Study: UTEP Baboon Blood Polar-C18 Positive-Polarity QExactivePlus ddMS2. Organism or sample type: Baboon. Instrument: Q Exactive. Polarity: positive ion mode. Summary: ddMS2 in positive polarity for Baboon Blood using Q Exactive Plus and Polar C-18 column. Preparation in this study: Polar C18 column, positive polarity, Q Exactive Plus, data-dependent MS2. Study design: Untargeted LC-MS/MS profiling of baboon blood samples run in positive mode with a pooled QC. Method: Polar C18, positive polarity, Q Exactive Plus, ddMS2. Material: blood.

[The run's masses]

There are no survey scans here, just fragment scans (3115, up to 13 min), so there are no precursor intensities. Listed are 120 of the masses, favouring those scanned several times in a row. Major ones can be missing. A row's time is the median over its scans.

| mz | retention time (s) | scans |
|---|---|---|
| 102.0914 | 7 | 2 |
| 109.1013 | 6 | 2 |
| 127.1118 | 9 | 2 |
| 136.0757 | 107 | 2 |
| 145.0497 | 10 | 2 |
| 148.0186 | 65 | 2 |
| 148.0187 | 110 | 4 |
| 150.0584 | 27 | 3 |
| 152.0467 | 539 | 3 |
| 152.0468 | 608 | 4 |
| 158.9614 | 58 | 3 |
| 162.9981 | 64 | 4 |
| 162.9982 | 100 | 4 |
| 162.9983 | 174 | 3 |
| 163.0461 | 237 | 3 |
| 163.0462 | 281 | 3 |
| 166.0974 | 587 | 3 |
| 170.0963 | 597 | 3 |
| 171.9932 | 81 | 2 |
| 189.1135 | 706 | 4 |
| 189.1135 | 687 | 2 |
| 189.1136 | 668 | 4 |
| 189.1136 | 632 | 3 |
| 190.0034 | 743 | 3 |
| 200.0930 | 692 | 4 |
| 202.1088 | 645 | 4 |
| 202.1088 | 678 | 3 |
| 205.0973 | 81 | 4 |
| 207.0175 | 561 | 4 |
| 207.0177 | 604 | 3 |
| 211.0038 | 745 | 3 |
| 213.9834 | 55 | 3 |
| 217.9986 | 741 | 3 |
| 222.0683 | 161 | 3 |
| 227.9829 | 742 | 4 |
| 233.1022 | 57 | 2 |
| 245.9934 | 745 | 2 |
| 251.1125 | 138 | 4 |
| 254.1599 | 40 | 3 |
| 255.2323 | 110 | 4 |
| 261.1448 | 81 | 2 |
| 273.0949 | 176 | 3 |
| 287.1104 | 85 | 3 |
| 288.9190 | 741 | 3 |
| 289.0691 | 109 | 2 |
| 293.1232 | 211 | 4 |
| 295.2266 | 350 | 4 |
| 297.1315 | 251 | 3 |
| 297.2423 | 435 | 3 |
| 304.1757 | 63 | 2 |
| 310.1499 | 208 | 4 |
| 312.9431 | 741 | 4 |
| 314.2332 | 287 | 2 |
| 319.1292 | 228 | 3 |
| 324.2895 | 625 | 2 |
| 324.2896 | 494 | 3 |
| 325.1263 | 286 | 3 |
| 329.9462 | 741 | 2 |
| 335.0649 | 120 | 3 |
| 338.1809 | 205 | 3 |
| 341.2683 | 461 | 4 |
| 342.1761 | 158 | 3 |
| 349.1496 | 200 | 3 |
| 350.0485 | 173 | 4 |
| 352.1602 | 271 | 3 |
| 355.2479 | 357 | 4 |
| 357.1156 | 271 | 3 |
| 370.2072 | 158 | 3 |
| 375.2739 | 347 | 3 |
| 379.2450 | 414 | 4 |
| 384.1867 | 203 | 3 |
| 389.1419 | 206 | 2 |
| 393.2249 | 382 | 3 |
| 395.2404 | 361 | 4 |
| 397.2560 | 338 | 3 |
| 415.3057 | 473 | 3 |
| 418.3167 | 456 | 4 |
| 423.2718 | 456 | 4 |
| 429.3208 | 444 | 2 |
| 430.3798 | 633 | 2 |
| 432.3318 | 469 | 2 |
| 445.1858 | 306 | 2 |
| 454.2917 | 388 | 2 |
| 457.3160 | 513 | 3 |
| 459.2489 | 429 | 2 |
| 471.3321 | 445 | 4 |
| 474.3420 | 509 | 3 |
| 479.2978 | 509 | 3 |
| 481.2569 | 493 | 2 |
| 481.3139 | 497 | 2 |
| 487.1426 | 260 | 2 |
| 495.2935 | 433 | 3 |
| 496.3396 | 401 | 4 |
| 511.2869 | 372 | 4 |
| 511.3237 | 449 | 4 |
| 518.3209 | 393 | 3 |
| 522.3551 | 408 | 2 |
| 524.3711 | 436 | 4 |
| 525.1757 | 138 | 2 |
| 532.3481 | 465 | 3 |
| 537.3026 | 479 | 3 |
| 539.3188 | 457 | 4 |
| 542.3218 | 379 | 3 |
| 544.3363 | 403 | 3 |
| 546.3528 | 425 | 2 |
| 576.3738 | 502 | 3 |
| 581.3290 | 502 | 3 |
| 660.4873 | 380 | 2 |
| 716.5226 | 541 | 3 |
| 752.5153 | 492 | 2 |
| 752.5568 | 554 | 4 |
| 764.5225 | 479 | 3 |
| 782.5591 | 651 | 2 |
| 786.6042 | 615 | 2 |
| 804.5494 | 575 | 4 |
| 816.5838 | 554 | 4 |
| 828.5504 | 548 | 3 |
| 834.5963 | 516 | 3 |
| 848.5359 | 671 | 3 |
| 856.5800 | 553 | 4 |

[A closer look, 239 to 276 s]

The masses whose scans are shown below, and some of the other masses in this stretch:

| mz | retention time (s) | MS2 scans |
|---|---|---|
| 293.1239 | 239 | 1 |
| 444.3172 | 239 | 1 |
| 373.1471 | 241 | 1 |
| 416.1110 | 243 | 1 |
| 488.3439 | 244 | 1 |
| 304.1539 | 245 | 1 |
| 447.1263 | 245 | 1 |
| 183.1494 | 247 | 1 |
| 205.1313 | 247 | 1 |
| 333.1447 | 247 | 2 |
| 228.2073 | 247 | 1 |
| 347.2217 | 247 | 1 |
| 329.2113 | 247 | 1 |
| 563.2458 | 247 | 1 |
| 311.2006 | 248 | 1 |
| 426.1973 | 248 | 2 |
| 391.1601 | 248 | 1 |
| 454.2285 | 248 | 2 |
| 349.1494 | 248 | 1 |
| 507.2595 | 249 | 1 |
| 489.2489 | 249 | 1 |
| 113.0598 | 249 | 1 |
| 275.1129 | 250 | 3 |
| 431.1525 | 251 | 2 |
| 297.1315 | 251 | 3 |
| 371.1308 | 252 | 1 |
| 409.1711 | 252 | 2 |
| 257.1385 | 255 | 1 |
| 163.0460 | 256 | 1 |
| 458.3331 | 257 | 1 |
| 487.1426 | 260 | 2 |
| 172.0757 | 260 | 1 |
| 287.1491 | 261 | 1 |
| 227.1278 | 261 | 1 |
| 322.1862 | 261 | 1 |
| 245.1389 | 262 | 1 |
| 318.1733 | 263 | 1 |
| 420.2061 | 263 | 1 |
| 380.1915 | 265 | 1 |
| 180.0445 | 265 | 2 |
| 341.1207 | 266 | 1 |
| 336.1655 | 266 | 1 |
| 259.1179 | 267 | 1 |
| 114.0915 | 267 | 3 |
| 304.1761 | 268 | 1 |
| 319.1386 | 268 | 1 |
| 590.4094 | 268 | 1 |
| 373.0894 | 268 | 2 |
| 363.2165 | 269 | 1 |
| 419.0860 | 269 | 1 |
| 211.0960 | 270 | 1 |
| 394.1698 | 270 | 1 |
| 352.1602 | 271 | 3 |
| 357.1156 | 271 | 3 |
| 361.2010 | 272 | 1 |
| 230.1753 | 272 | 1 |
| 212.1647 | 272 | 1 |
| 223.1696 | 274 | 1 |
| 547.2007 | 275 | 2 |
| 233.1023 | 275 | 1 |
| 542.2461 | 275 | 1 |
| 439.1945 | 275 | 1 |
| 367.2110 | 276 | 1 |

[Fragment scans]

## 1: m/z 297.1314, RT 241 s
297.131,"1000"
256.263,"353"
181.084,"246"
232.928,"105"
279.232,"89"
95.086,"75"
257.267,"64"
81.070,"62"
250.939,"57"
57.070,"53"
Best ion formula, uncertain: C13H22NaO6+.

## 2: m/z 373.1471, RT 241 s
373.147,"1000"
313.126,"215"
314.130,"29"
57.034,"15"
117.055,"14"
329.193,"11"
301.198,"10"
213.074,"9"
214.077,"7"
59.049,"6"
Likely formula C15H26O9 ([M+Na]+, ion C15H26NaO9+). (p = 0.97).
Assigned peaks: 57.034 C3H5O+ | 117.055 C5H9O3+ | 213.074 C8H14NaO5+ | 313.126 C13H22NaO7+ | 373.147 C15H26NaO9+ (precursor)
Possible structures for C15H26O9 [M+Na]+ (probability): (5,6-diacetyloxy-2,3,4-trimethoxyhexyl) acetate, COC(COC(C)=O)C(OC)C(OC)C(COC(C)=O)OC(C)=O: 19% | not listed: 81%

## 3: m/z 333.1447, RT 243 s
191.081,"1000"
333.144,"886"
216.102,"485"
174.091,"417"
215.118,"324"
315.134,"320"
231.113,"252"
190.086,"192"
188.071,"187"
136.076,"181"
Likely formula C17H20N2O5 ([M+H]+, ion C17H21N2O5+). (p = 0.87).
Assigned peaks: 136.076 C8H10NO+ | 174.091 C11H12NO+ | 188.071 C11H10NO2+ | 190.086 C11H12NO2+ | 191.081 C10H11N2O2+ | 215.118 C13H15N2O+ | 216.102 C13H14NO2+ | 231.113 C13H15N2O2+ | 315.134 C17H19N2O4+ | 333.144 C17H21N2O5+ (precursor)

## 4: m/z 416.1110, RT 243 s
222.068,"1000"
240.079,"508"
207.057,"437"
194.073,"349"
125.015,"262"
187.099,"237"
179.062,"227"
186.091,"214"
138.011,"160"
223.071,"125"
Likely formula C18H22ClNO8 ([M+H]+, ion C18H23ClNO8+). (p = 0.94). Likely class: Organooxygen compounds.
Assigned peaks: 125.015 C7H6Cl+ | 138.011 C7H5ClN+ | 179.062 C11H12Cl+ | 186.091 C12H12NO+ | 187.099 C12H13NO+• | 194.073 C11H13ClN+ | 207.057 C12H12ClO+ | 222.068 C12H13ClNO+ | 240.079 C12H15ClNO2+
Possible structures for C18H22ClNO8 [M+H]+ (probability): O=C(O)C1OC(ONC2(c3ccccc3Cl)CCCCC2=O)C(O)C(O)C1O (in silico): 22% | not listed: 78%

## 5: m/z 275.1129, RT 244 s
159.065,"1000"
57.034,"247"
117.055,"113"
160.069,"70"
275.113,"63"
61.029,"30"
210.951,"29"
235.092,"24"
Composition C12H19O7+; not identified further. Another ion of the same compound would help confirm this. (p = 0.91).
Assigned peaks: 57.034 C3H5O+ | 117.055 C5H9O3+ | 159.065 C7H11O4+ | 275.113 C12H19O7+ (precursor)

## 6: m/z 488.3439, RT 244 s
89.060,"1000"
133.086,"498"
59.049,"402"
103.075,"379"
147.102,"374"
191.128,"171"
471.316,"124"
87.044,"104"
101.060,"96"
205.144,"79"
Likely formula C22H46O10 ([M+NH4]+, ion C22H50NO10+). (p = 0.98). Likely class: Organooxygen compounds.
Assigned peaks: 59.049 C3H7O+ | 87.044 C4H7O2+ | 89.060 C4H9O2+ | 101.060 C5H9O2+ | 103.075 C5H11O2+ | 133.086 C6H13O3+ | 147.102 C7H15O3+ | 191.128 C9H19O4+ | 205.144 C10H21O4+ | 471.316 C22H47O10+
Possible structures for C22H46O10 [M+NH4]+ (probability): CCCOCCOCCOCCOCCOCCOCCOCCOCCOCCOC: 28% | COCCOCCOCCOCCOCCOCCOCCOCCOCCOC(C)C: 11% | not listed: 61%

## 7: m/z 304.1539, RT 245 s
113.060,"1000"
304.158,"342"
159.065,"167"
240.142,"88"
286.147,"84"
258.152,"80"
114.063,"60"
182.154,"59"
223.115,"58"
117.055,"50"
Best ion formula, uncertain: C17H22NO4+. (p = 0.71).
Assigned peaks: 113.060 C6H9O2+ | 117.055 C5H9O3+ | 159.065 C7H11O4+ | 304.158 C17H22NO4+ (precursor)

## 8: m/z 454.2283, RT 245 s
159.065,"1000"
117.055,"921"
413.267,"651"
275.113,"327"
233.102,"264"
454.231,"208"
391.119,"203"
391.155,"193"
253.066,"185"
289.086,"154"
Small ions: 159.065 C7H11O4+, 117.055 C5H9O3+.

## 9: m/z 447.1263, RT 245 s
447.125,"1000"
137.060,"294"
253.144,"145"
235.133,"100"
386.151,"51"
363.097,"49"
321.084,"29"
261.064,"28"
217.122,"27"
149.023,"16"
Likely formula C17H28O11 ([M+K]+, ion C17H28KO11+). Another ion of the same compound would help confirm this. (p = 0.91).
Assigned peaks: 137.060 C8H9O2+ | 149.023 C8H5O3+ | 217.122 C14H17O2+ | 235.133 C14H19O3+ | 253.144 C14H21O4+ | 447.125 C17H28KO11+ (precursor)

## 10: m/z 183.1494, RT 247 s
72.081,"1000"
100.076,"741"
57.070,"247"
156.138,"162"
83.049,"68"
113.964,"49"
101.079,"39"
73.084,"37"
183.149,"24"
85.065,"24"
Composition C10H19N2O+; not identified further. (p = 1.00).
Assigned peaks: 57.070 C4H9+ | 72.081 C4H10N+ | 83.049 C5H7O+ | 100.076 C5H10NO+ | 156.138 C9H18NO+ | 183.149 C10H19N2O+ (precursor)

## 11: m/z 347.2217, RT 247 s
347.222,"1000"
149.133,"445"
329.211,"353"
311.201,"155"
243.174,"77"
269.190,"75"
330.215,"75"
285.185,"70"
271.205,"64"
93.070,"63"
Composition C21H31O4+; not identified further. (p = 1.00). Likely class: Steroids and steroid derivatives.
Assigned peaks: 93.070 C7H9+ | 149.133 C11H17+ | 243.174 C17H23O+ | 269.190 C19H25O+ | 271.205 C19H27O+ | 285.185 C19H25O2+ | 311.201 C21H27O2+ | 329.211 C21H29O3+ | 347.222 C21H31O4+ (precursor)
Possible structures (probability): Tetrahydrocortisone, CC12CCC(O)CC1CCC1C2C(=O)CC2(C)C1CCC2(O)C(=O)CO as [M+H-H2O]+: 19% | CC12CCCC=C1CCC1C2C(=O)CC2(C)C1CCC2(O)C(=O)CO as [M+H]+: 9% | 21-hydroxy-5beta-pregnane-3,11,20-trione, CC12CC(=O)C3C(CCC4CC(=O)CCC43C)C1CCC2C(=O)CO as [M+H]+: 6% | not listed: 66%

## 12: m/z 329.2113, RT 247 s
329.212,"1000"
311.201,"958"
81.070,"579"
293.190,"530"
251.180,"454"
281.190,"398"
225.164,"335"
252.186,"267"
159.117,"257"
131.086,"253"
Composition C21H29O3+; not identified further. A better scan would help confirm this. (p = 0.93).
Assigned peaks: 81.070 C6H9+ | 131.086 C10H11+ | 159.117 C12H15+ | 225.164 C17H21+ | 251.180 C19H23+ | 281.190 C20H25O+ | 293.190 C21H25O+ | 311.201 C21H27O2+ | 329.212 C21H29O3+ (precursor)

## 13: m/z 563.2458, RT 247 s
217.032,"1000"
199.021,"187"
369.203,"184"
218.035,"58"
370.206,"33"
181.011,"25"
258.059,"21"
Likely formula C27H40O11 ([M+Na]+, ion C27H40NaO11+). (p = 0.97).
Assigned peaks: 199.021 C6H8NaO6+ | 217.032 C6H10NaO7+ | 369.203 C21H30NaO4+

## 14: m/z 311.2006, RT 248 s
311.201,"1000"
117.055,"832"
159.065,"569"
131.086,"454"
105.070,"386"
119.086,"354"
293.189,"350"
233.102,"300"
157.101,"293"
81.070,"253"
Composition C21H27O2+; not identified further. (p = 0.99).
Assigned peaks: 81.070 C6H9+ | 105.070 C8H9+ | 119.086 C9H11+ | 131.086 C10H11+ | 157.101 C12H13+ | 311.201 C21H27O2+ (precursor)
Possible structures (probability): CC12C=CCC=C1CCC1C2C(O)CC2(C)C1CCC2(O)C(=O)CO as [M+H-2H2O]+: 20% | CC12C=CCC=C1C=CC1C2CCC2(C)C(C(=O)C=O)CCC12 as [M+H]+: 4% | not listed: 76%

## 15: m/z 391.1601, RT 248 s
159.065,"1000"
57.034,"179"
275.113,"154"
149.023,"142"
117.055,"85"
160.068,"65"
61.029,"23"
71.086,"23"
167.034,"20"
Composition C17H27O10+; not identified further. Another ion of the same compound would help confirm this. (p = 0.95).
Assigned peaks: 57.034 C3H5O+ | 117.055 C5H9O3+ | 149.023 C8H5O3+ | 159.065 C7H11O4+ | 275.113 C12H19O7+

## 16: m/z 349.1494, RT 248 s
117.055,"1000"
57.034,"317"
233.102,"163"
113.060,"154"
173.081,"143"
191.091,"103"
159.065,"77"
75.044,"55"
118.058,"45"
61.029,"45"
Best ion formula, uncertain: C15H25O9+. (p = 0.85).
Assigned peaks: 57.034 C3H5O+ | 61.029 C2H5O2+ | 75.044 C3H7O2+ | 113.060 C6H9O2+ | 117.055 C5H9O3+ | 159.065 C7H11O4+ | 173.081 C8H13O4+ | 191.091 C8H15O5+ | 233.102 C10H17O6+

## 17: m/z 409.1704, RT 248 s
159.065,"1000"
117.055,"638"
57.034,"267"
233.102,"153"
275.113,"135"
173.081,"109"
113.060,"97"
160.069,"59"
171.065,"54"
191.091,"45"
Composition C17H29O11+; not identified further. (p = 0.99). Likely class: Glycerolipids.
Assigned peaks: 57.034 C3H5O+ | 113.060 C6H9O2+ | 117.055 C5H9O3+ | 159.065 C7H11O4+ | 171.065 C8H11O4+ | 173.081 C8H13O4+ | 191.091 C8H15O5+ | 233.102 C10H17O6+ | 275.113 C12H19O7+

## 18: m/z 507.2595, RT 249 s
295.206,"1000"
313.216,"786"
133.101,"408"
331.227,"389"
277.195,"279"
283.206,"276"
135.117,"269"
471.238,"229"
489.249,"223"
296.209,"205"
Composition C27H39O9+; not identified further. (p = 0.92). Likely class: Steroids and steroid derivatives.
Assigned peaks: 133.101 C10H13+ | 135.117 C10H15+ | 277.195 C21H25+ | 283.206 C20H27O+ | 295.206 C21H27O+ | 313.216 C21H29O2+ | 331.227 C21H31O3+ | 471.238 C27H35O7+ | 489.249 C27H37O8+
Possible structures (probability): Cortolone-3-glucuronide, CC12CC(OC3OC(C(=O)O)C(O)C(O)C3O)CCC1CCC1C2C(=O)CC2(C)C1CCC2(O)C(O)CO as [M+H-2H2O]+: 18% | CC12CCC(OC3OC(C(=O)O)C(O)C(O)C3O)CC1CCC1C2C(O)CC2(C)C1CCC2(O)C(=O)CO as [M+H-2H2O]+: 11% | CC12CC(=O)C3C(CCC4CC(OC5OC(C(=O)O)C(O)C(O)C5O)CCC43C)C1CCC2C(=O)CO as [M+H-H2O]+: 6% | CC12CC(=O)C3C(CCC4CC(O)CCC43C)C1CCC2C(=O)COC1OC(C(=O)O)C(O)C(O)C1O as [M+H-H2O]+: 4% | not listed: 61%

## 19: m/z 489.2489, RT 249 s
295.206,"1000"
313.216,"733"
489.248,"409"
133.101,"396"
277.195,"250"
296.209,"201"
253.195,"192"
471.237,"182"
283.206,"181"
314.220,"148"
Composition C27H37O8+; not identified further. (p = 0.99). Likely class: Steroids and steroid derivatives.
Assigned peaks: 133.101 C10H13+ | 253.195 C19H25+ | 277.195 C21H25+ | 283.206 C20H27O+ | 295.206 C21H27O+ | 313.216 C21H29O2+ | 471.237 C27H35O7+ | 489.248 C27H37O8+ (precursor)

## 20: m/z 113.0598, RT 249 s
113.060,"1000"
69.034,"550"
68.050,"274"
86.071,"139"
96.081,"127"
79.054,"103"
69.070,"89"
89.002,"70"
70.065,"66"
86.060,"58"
Losses from the precursor: CO2 to 69.070. Small ions: 79.054 C6H7+, 69.070 C5H9+, 69.034 C4H5O+, 68.050 C4H6N+.

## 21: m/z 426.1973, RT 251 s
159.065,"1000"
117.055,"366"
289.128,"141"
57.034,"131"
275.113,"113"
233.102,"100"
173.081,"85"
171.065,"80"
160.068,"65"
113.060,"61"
Comes out with scan 9, and the two masses fit one molecule, C17H28O11, as [M+K]+ there and [M+NH4]+ here. So this ion is probably C17H32NO11+.
Assigned peaks: 57.034 C3H5O+ | 113.060 C6H9O2+ | 117.055 C5H9O3+ | 159.065 C7H11O4+ | 171.065 C8H11O4+ | 173.081 C8H13O4+ | 233.102 C10H17O6+ | 275.113 C12H19O7+ | 289.128 C13H21O7+

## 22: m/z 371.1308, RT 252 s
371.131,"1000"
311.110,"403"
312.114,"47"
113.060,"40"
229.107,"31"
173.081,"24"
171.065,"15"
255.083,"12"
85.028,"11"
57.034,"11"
Likely formula C15H24O9 ([M+Na]+, ion C15H24NaO9+). (p = 0.98).
Assigned peaks: 113.060 C6H9O2+ | 173.081 C8H13O4+ | 229.107 C11H17O5+ | 311.110 C13H20NaO7+ | 371.131 C15H24NaO9+ (precursor)

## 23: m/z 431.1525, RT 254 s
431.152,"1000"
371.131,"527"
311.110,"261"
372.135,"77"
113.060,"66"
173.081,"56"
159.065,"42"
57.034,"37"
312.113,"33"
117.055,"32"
Likely formula C17H28O11 ([M+Na]+, ion C17H28NaO11+). (p = 0.97).
Assigned peaks: 57.034 C3H5O+ | 113.060 C6H9O2+ | 117.055 C5H9O3+ | 159.065 C7H11O4+ | 173.081 C8H13O4+ | 311.110 C13H20NaO7+ | 371.131 C15H24NaO9+ | 431.152 C17H28NaO11+ (precursor)
Possible structures for C17H28O11 [M+Na]+ (probability): CC(=O)OCC(COCC(CO)OCC(COC(C)=O)OC(C)=O)OC(C)=O: 20% | CC(=O)OCC(COCC(O)COCC(COC(C)=O)OC(C)=O)OC(C)=O (in silico): 13% | CC(=O)OCC(COCC(CO)OC(C)=O)OCC(COC(C)=O)OC(C)=O: 9% | not listed: 58%

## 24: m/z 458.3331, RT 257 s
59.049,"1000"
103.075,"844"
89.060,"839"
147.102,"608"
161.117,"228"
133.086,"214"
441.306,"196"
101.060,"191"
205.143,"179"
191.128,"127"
Likely formula C21H44O9 ([M+NH4]+, ion C21H48NO9+). (p = 0.95). Likely class: Organooxygen compounds.
Assigned peaks: 59.049 C3H7O+ | 89.060 C4H9O2+ | 101.060 C5H9O2+ | 103.075 C5H11O2+ | 133.086 C6H13O3+ | 147.102 C7H15O3+ | 161.117 C8H17O3+ | 191.128 C9H19O4+ | 205.143 C10H21O4+ | 441.306 C21H45O9+
Possible structures for C21H44O9 [M+NH4]+ (probability): CCCCOCCOCCOCCOCCOCCOCCOCCOCCOC: 17% | not listed: 83%

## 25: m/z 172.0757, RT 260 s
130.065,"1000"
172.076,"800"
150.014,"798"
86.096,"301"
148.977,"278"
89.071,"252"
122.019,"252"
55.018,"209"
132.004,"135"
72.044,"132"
Composition C11H10NO+; not identified further.

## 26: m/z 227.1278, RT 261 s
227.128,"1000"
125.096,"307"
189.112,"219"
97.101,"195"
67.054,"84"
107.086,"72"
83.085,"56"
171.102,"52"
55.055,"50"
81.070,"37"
Composition C12H19O4+; not identified further. (p = 1.00).
Assigned peaks: 55.055 C4H7+ | 67.054 C5H7+ | 81.070 C6H9+ | 83.085 C6H11+ | 97.101 C7H13+ | 107.086 C8H11+ | 125.096 C8H13O+ | 171.102 C9H15O3+ | 189.112 C9H17O4+ | 227.128 C12H19O4+ (precursor)

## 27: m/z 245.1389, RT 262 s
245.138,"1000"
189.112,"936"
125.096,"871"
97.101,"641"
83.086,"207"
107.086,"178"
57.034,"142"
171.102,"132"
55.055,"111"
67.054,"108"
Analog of Diethyl 2-methyl-3-oxosuccinate (CCOC(=O)C(=O)C(C)C(=O)OCC); mass difference +42.0470, +C3H6. Formula C12H20O5, [M+H]+. The scaffold is a hypothesis.
Assigned peaks: 55.055 C4H7+ | 57.034 C3H5O+ | 67.054 C5H7+ | 83.086 C6H11+ | 97.101 C7H13+ | 107.086 C8H11+ | 125.096 C8H13O+ | 171.102 C9H15O3+ | 189.112 C9H17O4+ | 245.138 C12H21O5+ (precursor)

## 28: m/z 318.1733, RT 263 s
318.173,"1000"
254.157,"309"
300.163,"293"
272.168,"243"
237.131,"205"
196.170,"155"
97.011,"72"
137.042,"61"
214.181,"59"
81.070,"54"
Likely formula C15H27NO4S ([M+H]+, ion C15H28NO4S+). (p = 0.94). Likely class: Carboxylic acids and derivatives.
Assigned peaks: 81.070 C6H9+ | 97.011 C5H5S+ | 137.042 C8H9S+ | 196.170 C12H22NO+ | 214.181 C12H24NO2+ | 237.131 C14H21OS+ | 254.157 C14H24NOS+ | 272.168 C14H26NO2S+ | 300.163 C15H26NO3S+ | 318.173 C15H28NO4S+ (precursor)
Possible structures for C15H27NO4S [M+H]+ (probability): O=C(O)CCCCCCCCCCC1NC(C(=O)O)CS1 (in silico): 15% | O=C(O)CCCCCCCCC=CCNC(CS)C(=O)O (in silico): 5% | not listed: 80%

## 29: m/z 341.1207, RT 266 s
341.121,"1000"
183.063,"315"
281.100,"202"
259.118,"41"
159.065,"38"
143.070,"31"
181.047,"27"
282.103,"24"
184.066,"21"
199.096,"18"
Likely formula C14H22O8 ([M+Na]+, ion C14H22NaO8+). (p = 0.99).
Assigned peaks: 143.070 C7H11O3+ | 159.065 C7H11O4+ | 181.047 C7H10NaO4+ | 183.063 C7H12NaO4+ | 199.096 C10H15O4+ | 259.118 C12H19O6+ | 281.100 C12H18NaO6+ | 341.121 C14H22NaO8+ (precursor)
Possible structures for C14H22O8 [M+Na]+ (probability): CC(=O)OCC(COC(=O)CCCCCC(=O)O)OC(C)=O (in silico): 10% | CC(=O)OCC(COC(C)=O)OC(=O)CCC(C)CC(=O)O: 7% | CC(=O)OCC(COC(C)=O)OC(=O)CCCCCC(=O)O (in silico): 5% | not listed: 78%

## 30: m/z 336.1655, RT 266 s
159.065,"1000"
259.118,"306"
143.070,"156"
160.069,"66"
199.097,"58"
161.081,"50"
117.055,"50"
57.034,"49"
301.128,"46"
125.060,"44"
Comes out with scan 29, and the two masses fit one molecule, C14H22O8, as [M+Na]+ there and [M+NH4]+ here. So this ion is probably C14H26NO8+.
Assigned peaks: 57.034 C3H5O+ | 117.055 C5H9O3+ | 125.060 C7H9O2+ | 143.070 C7H11O3+ | 159.065 C7H11O4+ | 161.081 C7H13O4+ | 199.097 C10H15O4+ | 259.118 C12H19O6+ | 301.128 C14H21O7+
Possible structures for C14H22O8 [M+NH4]+ (probability): CC(=O)OCC(COC(C)=O)OC(=O)CCC(C)CC(=O)O: 9% | CC(=O)OCC(COC(C)=O)OC(=O)CCCCCC(=O)O (in silico): 8% | CC(=O)OCC(COC(=O)CCCCCC(=O)O)OC(C)=O (in silico): 5% | not listed: 78%

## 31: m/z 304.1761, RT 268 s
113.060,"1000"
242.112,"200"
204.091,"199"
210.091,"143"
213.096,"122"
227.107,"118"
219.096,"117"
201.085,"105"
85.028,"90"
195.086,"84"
Small ions: 113.060 C6H9O2+, 85.028 C4H5O2+.

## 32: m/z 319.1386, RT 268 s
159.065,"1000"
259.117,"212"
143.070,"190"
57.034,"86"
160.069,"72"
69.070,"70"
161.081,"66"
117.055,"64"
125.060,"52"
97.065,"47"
Appears at about the same time as scan 29, and together they fit one molecule, C14H22O8, as [M+Na]+ there and [M+H]+ here. So this ion is probably C14H23O8+.
Assigned peaks: 57.034 C3H5O+ | 69.070 C5H9+ | 97.065 C6H9O+ | 117.055 C5H9O3+ | 125.060 C7H9O2+ | 143.070 C7H11O3+ | 159.065 C7H11O4+ | 161.081 C7H13O4+ | 259.117 C12H19O6+
Possible structures for C14H22O8 [M+H]+ (probability): CC(=O)OCC(COC(C)=O)OC(=O)CCCCCC(=O)O (in silico): 8% | CC(=O)OCC(COC(=O)CCCCCC(=O)O)OC(C)=O (in silico): 6% | not listed: 86%

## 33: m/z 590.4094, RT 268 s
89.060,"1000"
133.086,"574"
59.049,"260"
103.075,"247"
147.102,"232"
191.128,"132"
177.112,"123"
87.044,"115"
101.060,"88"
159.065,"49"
Likely formula C27H56O12 ([M+NH4]+, ion C27H60NO12+). (p = 0.96). Likely class: Organooxygen compounds.
Assigned peaks: 59.049 C3H7O+ | 87.044 C4H7O2+ | 89.060 C4H9O2+ | 101.060 C5H9O2+ | 103.075 C5H11O2+ | 133.086 C6H13O3+ | 147.102 C7H15O3+ | 159.065 C7H11O4+ | 177.112 C8H17O4+ | 191.128 C9H19O4+

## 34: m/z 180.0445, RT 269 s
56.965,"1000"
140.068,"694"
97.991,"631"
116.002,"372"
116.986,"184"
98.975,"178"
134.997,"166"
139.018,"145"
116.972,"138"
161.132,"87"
Not annotated.

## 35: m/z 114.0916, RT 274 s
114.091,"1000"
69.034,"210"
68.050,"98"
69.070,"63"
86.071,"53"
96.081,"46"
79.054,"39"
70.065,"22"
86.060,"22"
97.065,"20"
Composition C6H12NO+; not identified further. (p = 1.00).
Assigned peaks: 68.050 C4H6N+ | 69.034 C4H5O+ | 69.070 C5H9+ | 70.065 C4H8N+ | 79.054 C6H7+ | 86.060 C4H8NO+ | 96.081 C6H10N+ | 97.065 C6H9O+ | 114.091 C6H12NO+ (precursor)

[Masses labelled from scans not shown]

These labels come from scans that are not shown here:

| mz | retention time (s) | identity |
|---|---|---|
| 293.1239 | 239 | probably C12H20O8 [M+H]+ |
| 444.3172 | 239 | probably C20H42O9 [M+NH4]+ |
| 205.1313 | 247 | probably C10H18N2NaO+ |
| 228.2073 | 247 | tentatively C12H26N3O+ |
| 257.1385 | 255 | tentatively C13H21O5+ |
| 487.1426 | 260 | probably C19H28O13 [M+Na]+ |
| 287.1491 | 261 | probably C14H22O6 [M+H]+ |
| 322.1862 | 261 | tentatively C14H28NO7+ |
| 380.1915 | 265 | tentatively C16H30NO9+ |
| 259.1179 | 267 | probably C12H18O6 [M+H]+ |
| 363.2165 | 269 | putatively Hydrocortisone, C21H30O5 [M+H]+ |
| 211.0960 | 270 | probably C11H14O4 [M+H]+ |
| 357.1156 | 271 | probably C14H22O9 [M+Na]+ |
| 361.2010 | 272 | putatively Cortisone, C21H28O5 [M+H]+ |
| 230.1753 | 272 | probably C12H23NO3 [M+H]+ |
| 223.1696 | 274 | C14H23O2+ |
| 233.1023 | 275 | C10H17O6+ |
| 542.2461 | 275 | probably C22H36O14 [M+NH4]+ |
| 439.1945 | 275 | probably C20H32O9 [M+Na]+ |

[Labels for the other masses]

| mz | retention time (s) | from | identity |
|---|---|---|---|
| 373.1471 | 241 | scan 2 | probably C15H26O9 [M+Na]+ |
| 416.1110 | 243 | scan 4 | probably C18H22ClNO8 [M+H]+ |
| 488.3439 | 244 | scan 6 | probably C22H46O10 [M+NH4]+ |
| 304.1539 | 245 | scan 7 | tentatively C17H22NO4+ |
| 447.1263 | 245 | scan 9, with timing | probably [M+K]+ of the molecule that gives 426.1973 (C17H28O11) |
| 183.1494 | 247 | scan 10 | C10H19N2O+ |
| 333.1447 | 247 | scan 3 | probably C17H20N2O5 [M+H]+ |
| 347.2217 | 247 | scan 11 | C21H31O4+ |
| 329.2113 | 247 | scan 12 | probably C21H29O3+ |
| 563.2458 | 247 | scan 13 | probably C27H40O11 [M+Na]+ |
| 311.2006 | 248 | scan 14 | C21H27O2+ |
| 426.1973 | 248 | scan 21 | probably C17H28O11 [M+NH4]+ |
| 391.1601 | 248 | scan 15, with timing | probably [M+H-H2O]+ of the molecule that gives 426.1973 (C17H28O11) |
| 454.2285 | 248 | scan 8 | unlabelled |
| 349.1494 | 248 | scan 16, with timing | probably [M+H]+ of the molecule that gives 371.1308 (C15H24O9) |
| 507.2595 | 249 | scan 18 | C27H39O9+ |
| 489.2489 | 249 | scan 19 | C27H37O8+ |
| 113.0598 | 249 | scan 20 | unlabelled |
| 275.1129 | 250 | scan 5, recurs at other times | probably C12H19O7+ (perhaps background, or a peak's tail) |
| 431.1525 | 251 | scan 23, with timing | probably [M+Na]+ of the molecule that gives 426.1973 (C17H28O11) |
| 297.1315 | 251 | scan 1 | tentatively C13H22NaO6+ |
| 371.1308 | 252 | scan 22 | probably C15H24O9 [M+Na]+ |
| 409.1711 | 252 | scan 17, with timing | probably [M+H]+ of the molecule that gives 426.1973 (C17H28O11) |
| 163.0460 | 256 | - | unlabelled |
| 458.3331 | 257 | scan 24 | probably C21H44O9 [M+NH4]+ |
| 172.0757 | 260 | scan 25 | probably C11H10NO+ |
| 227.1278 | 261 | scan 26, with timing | probably [M+H-H2O]+ of the molecule that gives 245.1389 (C12H20O5) |
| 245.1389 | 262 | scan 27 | probably C12H20O5 [M+H]+ |
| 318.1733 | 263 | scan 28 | probably C15H27NO4S [M+H]+ |
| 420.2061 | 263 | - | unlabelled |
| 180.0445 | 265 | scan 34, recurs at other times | unlabelled (perhaps background, or a peak's tail) |
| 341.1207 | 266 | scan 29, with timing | probably [M+Na]+ of the molecule that gives 319.1386 (C14H22O8) |
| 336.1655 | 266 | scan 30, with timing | probably [M+NH4]+ of the molecule that gives 319.1386 (C14H22O8) |
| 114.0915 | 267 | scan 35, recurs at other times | C6H12NO+ (perhaps background, or a peak's tail) |
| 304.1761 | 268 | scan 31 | unlabelled |
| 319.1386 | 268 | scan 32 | probably C14H22O8 [M+H]+ |
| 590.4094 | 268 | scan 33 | probably C27H56O12 [M+NH4]+ |
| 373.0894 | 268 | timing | probably [M+K]+ of the molecule that gives 357.1156 (C14H22O9) |
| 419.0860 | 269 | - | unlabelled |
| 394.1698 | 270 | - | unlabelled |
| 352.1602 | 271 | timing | probably [M+NH4]+ of the molecule that gives 357.1156 (C14H22O9) |
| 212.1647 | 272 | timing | probably [M+H-H2O]+ of the molecule that gives 230.1753 (C12H23NO3) |
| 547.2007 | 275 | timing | probably [M+Na]+ of the molecule that gives 542.2461 (C22H36O14) |
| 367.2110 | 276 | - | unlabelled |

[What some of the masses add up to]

- At 248 s, 5 masses probably come from one molecule, C17H28O11: 426.1973 [M+NH4]+, 409.1711 [M+H]+, 431.1525 [M+Na]+, 447.1263 [M+K]+ and 391.1601 [M+H-H2O]+.
- At 252 s, 2 masses probably come from one molecule, C15H24O9: 371.1308 [M+Na]+ and 349.1494 [M+H]+.
- At 262 s, 2 masses probably come from one molecule, C12H20O5: 245.1389 [M+H]+ and 227.1278 [M+H-H2O]+.
- At 268 s, 3 masses probably come from one molecule, C14H22O8: 319.1386 [M+H]+, 341.1207 [M+Na]+ and 336.1655 [M+NH4]+.
- At 271 s, 3 masses probably come from one molecule, C14H22O9: 357.1156 [M+Na]+, 352.1602 [M+NH4]+ and 373.0894 [M+K]+.
- At 272 s, 2 masses probably come from one molecule, C12H23NO3: 230.1753 [M+H]+ and 212.1647 [M+H-H2O]+.
- At 275 s, 2 masses probably come from one molecule, C22H36O14: 542.2461 [M+NH4]+ and 547.2007 [M+Na]+.